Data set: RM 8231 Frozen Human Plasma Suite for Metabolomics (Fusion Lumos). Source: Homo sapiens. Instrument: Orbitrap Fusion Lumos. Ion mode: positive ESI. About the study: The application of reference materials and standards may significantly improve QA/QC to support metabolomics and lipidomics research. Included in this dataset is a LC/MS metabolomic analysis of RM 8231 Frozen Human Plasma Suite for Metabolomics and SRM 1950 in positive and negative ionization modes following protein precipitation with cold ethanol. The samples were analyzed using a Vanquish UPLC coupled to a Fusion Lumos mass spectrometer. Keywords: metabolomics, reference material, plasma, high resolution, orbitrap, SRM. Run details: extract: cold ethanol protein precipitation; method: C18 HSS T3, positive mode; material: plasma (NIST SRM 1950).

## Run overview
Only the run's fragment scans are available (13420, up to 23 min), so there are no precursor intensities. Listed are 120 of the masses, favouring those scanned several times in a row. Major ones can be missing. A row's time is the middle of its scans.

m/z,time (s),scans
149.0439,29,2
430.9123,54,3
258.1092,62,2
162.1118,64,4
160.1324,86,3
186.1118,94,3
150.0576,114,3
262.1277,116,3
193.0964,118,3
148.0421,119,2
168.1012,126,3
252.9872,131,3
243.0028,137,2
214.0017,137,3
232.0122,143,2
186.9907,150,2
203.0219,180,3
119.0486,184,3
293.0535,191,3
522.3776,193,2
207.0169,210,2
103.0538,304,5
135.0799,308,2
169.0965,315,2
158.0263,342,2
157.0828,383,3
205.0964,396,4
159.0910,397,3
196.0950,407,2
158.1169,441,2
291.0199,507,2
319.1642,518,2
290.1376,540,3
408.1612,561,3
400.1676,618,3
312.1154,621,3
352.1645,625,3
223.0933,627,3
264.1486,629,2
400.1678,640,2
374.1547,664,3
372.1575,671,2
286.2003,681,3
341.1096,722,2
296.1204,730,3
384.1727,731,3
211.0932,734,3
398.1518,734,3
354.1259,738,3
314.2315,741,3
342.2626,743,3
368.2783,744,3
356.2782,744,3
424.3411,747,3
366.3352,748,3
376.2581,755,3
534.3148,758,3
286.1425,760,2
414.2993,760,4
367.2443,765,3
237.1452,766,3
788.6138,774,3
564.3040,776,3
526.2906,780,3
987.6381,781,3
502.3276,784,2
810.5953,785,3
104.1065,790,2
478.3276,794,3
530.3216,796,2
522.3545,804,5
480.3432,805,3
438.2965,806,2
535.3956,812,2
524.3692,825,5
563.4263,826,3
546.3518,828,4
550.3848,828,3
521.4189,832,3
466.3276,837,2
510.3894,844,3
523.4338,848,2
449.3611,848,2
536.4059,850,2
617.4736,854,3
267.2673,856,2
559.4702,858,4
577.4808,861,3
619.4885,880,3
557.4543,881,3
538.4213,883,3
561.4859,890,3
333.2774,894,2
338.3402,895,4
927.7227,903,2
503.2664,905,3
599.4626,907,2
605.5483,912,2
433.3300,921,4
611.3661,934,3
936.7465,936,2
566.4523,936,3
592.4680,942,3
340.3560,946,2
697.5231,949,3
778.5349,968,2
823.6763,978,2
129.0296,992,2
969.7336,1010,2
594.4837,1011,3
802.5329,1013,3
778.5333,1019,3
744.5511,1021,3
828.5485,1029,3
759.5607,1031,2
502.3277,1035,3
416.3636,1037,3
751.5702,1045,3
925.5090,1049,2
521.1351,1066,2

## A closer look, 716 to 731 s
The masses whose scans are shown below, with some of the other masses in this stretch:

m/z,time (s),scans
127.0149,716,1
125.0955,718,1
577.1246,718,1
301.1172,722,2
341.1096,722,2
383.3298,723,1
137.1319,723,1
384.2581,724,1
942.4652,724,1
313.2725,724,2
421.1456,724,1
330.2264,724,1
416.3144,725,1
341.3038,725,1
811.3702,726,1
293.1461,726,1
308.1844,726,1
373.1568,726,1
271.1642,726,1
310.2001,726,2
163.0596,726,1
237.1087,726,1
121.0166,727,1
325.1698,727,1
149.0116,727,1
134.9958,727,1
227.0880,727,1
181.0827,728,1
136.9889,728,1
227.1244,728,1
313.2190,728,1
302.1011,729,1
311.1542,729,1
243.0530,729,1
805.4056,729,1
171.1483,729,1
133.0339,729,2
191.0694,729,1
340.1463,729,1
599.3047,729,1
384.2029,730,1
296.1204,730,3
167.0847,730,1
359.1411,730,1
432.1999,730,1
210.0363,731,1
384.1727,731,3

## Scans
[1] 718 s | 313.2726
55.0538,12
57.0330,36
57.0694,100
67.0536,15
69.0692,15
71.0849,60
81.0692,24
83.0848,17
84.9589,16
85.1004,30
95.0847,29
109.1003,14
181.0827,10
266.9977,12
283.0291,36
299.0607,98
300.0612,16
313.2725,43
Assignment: Tentatively the lipid MG 16:0 (C19H38O4, [M+H-H2O]+). (p = 0.63)

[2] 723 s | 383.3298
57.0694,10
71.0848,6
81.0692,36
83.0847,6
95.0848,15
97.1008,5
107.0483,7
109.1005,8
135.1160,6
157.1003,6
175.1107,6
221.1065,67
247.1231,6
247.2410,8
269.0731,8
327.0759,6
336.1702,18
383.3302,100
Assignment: Ion formula C27H43O+; adduct and structure open.

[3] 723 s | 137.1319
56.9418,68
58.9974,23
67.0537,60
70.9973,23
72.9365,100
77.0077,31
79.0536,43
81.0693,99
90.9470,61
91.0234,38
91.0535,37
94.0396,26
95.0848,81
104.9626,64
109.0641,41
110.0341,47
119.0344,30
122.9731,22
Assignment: Losses from the precursor: C3H6 to 95.0848, C4H8 to 81.0693. Ion formula probably C10H17+. Much of the strong signal is not assigned to this ion.

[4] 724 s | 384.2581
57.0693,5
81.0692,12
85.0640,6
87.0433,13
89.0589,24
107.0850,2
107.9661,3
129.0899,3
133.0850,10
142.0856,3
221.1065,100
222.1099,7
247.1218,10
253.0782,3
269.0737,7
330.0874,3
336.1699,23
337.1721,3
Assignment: Ion formula C17H38NO8+; adduct and structure open. This scan alone may not settle the call. Much of the strong signal is not assigned to this ion.

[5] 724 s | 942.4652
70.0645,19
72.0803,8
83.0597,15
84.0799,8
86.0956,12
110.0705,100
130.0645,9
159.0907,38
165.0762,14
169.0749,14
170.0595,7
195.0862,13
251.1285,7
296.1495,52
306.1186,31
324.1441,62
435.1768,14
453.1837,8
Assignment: Tentatively CC(C)CC(NC(=O)C(CC(C)C)NC(=O)C(CO)NC(=O)C(C)NC(=O)C(CO)NC(=O)C(CCC(=O)O)NC(=O)C(Cc1c[nH]c2ccccc12)NC(=O)C(N)Cc1cnc[nH]1)C(=O)O or a related isomer (C43H63N11O13, [M+H]+). (p = 0.65)

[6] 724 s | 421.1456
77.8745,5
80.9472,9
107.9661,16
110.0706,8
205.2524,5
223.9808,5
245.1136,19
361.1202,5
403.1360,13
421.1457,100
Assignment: Losses from the precursor: C6H8O6 to 245.1136. Ion formula C19H26NaO9+; adduct and structure open. This scan alone may not settle the call.

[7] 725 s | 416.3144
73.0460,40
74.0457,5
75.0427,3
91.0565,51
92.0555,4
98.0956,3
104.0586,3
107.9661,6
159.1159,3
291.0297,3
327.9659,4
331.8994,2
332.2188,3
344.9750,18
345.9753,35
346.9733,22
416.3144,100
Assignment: Fragments with one fitting formula: 159.1159 C12H15+, 98.0956 C6H12N+. No confident formula. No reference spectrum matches.

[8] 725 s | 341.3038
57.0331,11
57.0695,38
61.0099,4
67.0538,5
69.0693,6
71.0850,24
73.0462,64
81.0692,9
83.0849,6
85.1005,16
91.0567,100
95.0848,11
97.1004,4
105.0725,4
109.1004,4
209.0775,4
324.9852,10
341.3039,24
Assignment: Ion formula C21H41O3+; adduct and structure open. Much of the strong signal is not assigned to this ion.

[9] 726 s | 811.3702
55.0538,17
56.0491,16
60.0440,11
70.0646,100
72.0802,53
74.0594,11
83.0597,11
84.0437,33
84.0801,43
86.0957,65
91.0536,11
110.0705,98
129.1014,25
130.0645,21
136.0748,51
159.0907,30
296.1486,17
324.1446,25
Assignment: Ion C37H51N10O11+, likely [M+H]+ of C37H50N10O11; structure open. This scan alone may not settle the call. (p = 0.79)

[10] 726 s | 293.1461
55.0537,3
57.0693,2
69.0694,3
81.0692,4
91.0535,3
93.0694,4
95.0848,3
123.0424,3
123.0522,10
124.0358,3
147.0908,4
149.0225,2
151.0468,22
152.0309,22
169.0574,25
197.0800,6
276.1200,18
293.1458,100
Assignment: Tentatively the lipid FA 8:1 amide of glutamine (C13H22N2O4, [M+Na]+). (p = 0.54)

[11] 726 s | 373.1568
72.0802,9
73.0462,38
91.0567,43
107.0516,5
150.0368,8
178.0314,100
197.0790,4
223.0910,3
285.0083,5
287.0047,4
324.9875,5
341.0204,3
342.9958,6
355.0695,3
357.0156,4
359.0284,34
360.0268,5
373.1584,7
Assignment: [M+H]+ of C20H24N2O3S, probably Desacetyldiltiazem, COc1ccc(C2Sc3ccccc3N(CCN(C)C)C(=O)C2O)cc1. (p = 0.73). Class: Benzothiazepines.
Ranked candidates for C20H24N2O3S [M+H]+:
  Desacetyldiltiazem, COc1ccc(C2Sc3ccccc3N(CCN(C)C)C(=O)C2O)cc1 (0.73)
  not listed (0.27)

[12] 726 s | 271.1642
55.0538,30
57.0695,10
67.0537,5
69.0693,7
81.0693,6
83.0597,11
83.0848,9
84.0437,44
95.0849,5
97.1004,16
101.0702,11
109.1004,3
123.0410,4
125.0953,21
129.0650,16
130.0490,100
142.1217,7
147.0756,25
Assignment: Appears at about the same time as scan 10, and together they fit one molecule, C13H22N2O4, as [M+Na]+ there and [M+H]+ here. [M+H]+ of FA 8:1 amide of glutamine, C13H22N2O4; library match, given at the level the spectrum supports. Compound class: N-acyl amide.

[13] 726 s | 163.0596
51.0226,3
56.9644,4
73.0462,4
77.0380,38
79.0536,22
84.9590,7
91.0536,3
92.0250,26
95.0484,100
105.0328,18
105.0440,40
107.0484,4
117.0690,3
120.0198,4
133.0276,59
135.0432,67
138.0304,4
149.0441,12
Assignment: Ion formula probably C6H11O5+. Another ion of the same compound would help confirm this.

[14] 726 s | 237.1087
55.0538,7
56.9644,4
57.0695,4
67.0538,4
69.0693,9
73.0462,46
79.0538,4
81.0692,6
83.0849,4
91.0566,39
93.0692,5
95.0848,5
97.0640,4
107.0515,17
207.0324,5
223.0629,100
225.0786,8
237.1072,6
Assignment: Likely siloxane background ion. (p = 0.95)

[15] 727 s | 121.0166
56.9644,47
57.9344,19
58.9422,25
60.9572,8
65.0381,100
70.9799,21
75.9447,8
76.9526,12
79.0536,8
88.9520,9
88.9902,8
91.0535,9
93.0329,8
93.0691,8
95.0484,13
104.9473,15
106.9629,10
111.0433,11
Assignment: Likely inorganic or metal-containing ion. (p = 0.80)

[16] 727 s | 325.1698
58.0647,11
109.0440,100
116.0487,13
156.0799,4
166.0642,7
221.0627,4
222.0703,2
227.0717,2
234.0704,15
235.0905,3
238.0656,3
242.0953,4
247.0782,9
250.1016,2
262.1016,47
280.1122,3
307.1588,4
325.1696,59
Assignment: Neutral formula C20H21FN2O ([M+H]+); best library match Citalopram, SMILES CN(C)CCCC1(c2ccc(F)cc2)OCc2cc(C#N)ccc21. Class: Benzene and substituted derivatives.

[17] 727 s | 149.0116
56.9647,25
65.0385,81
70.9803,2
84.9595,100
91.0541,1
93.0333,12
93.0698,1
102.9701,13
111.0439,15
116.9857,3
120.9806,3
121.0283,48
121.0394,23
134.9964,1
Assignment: Likely calcium adduct ion: CaC3H9O4+. This scan alone may not settle the call. (p = 0.94)

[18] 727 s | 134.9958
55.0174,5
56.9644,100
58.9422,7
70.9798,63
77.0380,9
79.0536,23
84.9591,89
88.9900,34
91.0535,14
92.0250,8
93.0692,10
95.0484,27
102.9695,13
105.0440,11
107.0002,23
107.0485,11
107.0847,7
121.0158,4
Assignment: Likely calcium adduct ion: CaC2H7O4+. (p = 0.93)

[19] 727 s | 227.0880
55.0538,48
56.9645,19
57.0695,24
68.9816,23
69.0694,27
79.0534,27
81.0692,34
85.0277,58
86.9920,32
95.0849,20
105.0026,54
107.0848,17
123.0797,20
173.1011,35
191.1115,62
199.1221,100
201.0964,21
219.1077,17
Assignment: Losses from the precursor: HCl to 191.1115. Fragments with one fitting formula: 85.0277 C4H5O2+, 81.0692 C6H9+, 69.0694 C5H9+, 57.0695 C4H9+, 55.0538 C4H7+. No confident formula. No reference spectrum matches.

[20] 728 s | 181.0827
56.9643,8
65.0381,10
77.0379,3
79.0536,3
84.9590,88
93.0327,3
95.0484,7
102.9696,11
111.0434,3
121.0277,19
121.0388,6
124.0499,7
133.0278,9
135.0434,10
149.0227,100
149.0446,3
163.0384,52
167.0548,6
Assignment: Fragments with one fitting formula: 124.0499 C5H6N3O+. No confident formula. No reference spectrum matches.

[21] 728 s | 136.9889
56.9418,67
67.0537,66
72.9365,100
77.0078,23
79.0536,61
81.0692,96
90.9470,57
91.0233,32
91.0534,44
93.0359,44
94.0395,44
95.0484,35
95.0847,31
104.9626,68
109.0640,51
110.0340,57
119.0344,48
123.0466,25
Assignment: Likely iron adduct ion: FeC2H9O3+. This scan alone may not settle the call. (p = 0.95)

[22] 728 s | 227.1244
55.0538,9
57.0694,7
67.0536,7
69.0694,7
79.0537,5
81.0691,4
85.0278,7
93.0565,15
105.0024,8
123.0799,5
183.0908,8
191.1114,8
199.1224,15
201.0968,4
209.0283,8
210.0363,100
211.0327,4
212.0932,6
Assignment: Ion formula probably C10H20NaO4+. This scan alone may not settle the call. Much of the strong signal is not assigned to this ion.

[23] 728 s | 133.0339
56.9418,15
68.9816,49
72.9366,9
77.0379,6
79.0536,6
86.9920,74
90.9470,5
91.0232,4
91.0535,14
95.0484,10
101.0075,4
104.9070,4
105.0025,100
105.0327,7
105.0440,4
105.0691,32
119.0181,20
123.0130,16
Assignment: Likely magnesium adduct ion: MgC3H9O4+. (p = 0.97)

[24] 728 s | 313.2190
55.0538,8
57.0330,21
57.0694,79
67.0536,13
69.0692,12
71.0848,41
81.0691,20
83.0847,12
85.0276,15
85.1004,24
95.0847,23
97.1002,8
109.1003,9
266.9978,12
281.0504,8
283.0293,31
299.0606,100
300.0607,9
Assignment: Ion formula probably C17H30NO4+. What was isolated is the M+1 isotope of that ion. (p = 0.68)

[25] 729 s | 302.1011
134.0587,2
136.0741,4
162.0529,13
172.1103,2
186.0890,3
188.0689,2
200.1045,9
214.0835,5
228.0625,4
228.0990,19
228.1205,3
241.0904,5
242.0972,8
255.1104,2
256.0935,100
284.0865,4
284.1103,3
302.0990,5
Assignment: Ion formula C16H16NO5+; adduct and structure open. This scan alone may not settle the call.

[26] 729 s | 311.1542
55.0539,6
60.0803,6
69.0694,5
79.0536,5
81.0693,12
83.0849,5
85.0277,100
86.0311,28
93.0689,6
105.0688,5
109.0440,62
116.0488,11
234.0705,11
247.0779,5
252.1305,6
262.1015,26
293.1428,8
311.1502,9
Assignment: Ion formula C19H20FN2O+; adduct and structure open. Much of the strong signal is not assigned to this ion.

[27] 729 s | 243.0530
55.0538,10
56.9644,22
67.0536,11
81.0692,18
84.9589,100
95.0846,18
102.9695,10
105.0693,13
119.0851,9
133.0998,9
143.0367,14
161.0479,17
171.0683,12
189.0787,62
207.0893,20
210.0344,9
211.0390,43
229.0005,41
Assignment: Fragments with one fitting formula: 105.0693 C8H9+, 95.0846 C7H11+, 81.0692 C6H9+, 67.0536 C5H7+, 55.0538 C4H7+. No confident formula. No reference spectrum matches.

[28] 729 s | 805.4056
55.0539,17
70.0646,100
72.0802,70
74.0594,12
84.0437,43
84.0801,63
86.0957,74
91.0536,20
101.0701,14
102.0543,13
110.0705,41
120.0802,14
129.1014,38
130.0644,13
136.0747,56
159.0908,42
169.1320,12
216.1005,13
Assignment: Ion C37H57N8O12+, likely [M+H]+ of C37H56N8O12; structure open. This scan alone may not settle the call. (p = 0.75)

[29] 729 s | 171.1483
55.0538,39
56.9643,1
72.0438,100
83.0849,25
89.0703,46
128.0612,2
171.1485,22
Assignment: Ion C9H19N2O+, likely [M+H]+ of C9H18N2O; structure open. (p = 0.89).
Ranked candidates for C9H18N2O [M+H]+:
  3-Cyclohexyl-1,1-dimethylurea, CN(C)C(=O)NC1CCCCC1 (0.28)
  not listed (0.72)

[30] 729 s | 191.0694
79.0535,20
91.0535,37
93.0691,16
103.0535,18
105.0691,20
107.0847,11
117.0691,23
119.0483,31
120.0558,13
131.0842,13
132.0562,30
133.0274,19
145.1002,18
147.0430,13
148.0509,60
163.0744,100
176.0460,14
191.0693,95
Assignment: Ion formula C11H11O3+; adduct and structure open. (p = 1.00) Class: Cinnamic acids and derivatives.

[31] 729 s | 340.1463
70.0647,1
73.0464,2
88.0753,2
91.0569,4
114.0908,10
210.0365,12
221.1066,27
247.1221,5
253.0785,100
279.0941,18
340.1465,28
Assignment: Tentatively Quetiapine Hydroxy Impurity, OCCN1CCN(C2=Nc3ccccc3Sc3ccccc32)CC1 (C19H21N3OS, [M+H]+). (p = 0.70). Class: Benzothiazepines.
Ranked candidates for C19H21N3OS [M+H]+:
  Quetiapine Hydroxy Impurity, OCCN1CCN(C2=Nc3ccccc3Sc3ccccc32)CC1 (0.70)
  [CH2-][S+]1C2=C(C=C=C2)C(N2CCN(CCO)CC2)=Nc2ccccc21 (in silico) (0.03)
  not listed (0.27)

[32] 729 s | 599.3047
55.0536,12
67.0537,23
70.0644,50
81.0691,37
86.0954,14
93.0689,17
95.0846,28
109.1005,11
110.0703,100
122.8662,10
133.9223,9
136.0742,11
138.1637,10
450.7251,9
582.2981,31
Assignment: Fragments with one fitting formula: 110.0703 C5H8N3+, 95.0846 C7H11+, 81.0691 C6H9+, 70.0644 C4H8N+, 67.0537 C5H7+. Often a marker: 110.0703 (histidine immonium), 70.0644 (proline immonium); isomers are possible. No confident formula. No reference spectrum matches.

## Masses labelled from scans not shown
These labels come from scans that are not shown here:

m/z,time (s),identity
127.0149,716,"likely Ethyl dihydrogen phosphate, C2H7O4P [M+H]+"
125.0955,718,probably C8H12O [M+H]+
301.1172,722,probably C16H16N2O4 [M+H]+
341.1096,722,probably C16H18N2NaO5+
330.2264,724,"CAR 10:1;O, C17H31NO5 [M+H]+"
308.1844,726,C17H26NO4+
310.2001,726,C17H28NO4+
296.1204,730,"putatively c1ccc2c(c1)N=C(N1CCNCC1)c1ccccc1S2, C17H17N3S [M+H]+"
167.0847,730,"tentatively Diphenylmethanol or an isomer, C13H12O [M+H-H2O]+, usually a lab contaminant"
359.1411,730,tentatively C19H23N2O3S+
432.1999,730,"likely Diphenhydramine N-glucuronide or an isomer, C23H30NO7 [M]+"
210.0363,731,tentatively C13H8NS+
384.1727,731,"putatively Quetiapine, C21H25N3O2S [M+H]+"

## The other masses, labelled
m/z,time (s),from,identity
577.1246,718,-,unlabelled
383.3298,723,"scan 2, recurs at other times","probably C27H43O+ (perhaps background, or a peak's tail)"
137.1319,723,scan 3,tentatively C10H17+ (the spectrum may be mixed)
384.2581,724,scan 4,probably C17H38NO8+ (the spectrum may be mixed)
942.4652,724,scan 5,"tentatively CC(C)CC(NC(=O)C(CC(C)C)NC(=O)C(CO)NC(=O)C(C)NC(=O)C(CO)NC(=O)C(CCC(=O)O)NC(=O)C(Cc1c[nH]c2ccccc12)NC(=O)C(N)Cc1cnc[nH]1)C(=O)O or an isomer, C43H63N11O13 [M+H]+"
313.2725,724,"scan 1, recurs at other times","tentatively MG 16:0, C19H38O4 [M+H-H2O]+ (perhaps background, or a peak's tail)"
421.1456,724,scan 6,probably C19H26NaO9+
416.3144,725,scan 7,unlabelled
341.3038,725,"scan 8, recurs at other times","probably C21H41O3+ (the spectrum may be mixed) (perhaps background, or a peak's tail)"
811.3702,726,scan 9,probably C37H50N10O11 [M+H]+
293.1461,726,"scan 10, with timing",probably [M+Na]+ of the molecule that gives 271.1642 (putatively FA 8:1 amide of glutamine)
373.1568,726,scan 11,"likely Desacetyldiltiazem, C20H24N2O3S [M+H]+"
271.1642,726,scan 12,"putatively FA 8:1 amide of glutamine, C13H22N2O4 [M+H]+"
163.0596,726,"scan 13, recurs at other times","tentatively C6H11O5+ (perhaps background, or a peak's tail)"
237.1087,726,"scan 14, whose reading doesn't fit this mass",unlabelled
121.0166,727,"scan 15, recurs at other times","probably an inorganic or metal-containing ion (perhaps background, or a peak's tail)"
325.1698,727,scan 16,"putatively Citalopram, C20H21FN2O [M+H]+"
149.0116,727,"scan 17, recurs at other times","probably a calcium adduct ion (perhaps background, or a peak's tail)"
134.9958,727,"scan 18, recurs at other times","probably a calcium adduct ion (perhaps background, or a peak's tail)"
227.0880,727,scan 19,unlabelled
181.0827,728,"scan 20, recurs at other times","unlabelled (perhaps background, or a peak's tail)"
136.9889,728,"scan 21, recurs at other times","probably an iron adduct ion (perhaps background, or a peak's tail)"
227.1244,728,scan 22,tentatively C10H20NaO4+ (the spectrum may be mixed)
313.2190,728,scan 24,perhaps an isotope peak of C17H30NO4+
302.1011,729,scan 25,probably C16H16NO5+
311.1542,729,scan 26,probably C19H20FN2O+ (the spectrum may be mixed)
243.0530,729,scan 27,unlabelled
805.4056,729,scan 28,probably C37H56N8O12 [M+H]+
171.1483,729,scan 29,probably C9H18N2O [M+H]+
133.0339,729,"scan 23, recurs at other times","probably a magnesium adduct ion (perhaps background, or a peak's tail)"
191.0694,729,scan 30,C11H11O3+
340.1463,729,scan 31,"tentatively Quetiapine Hydroxy Impurity, C19H21N3OS [M+H]+"
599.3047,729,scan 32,unlabelled
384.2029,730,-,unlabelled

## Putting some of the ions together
- At 726 s, 2 masses probably come from one molecule, putatively FA 8:1 amide of glutamine (C13H22N2O4): 271.1642 [M+H]+ and 293.1461 [M+Na]+.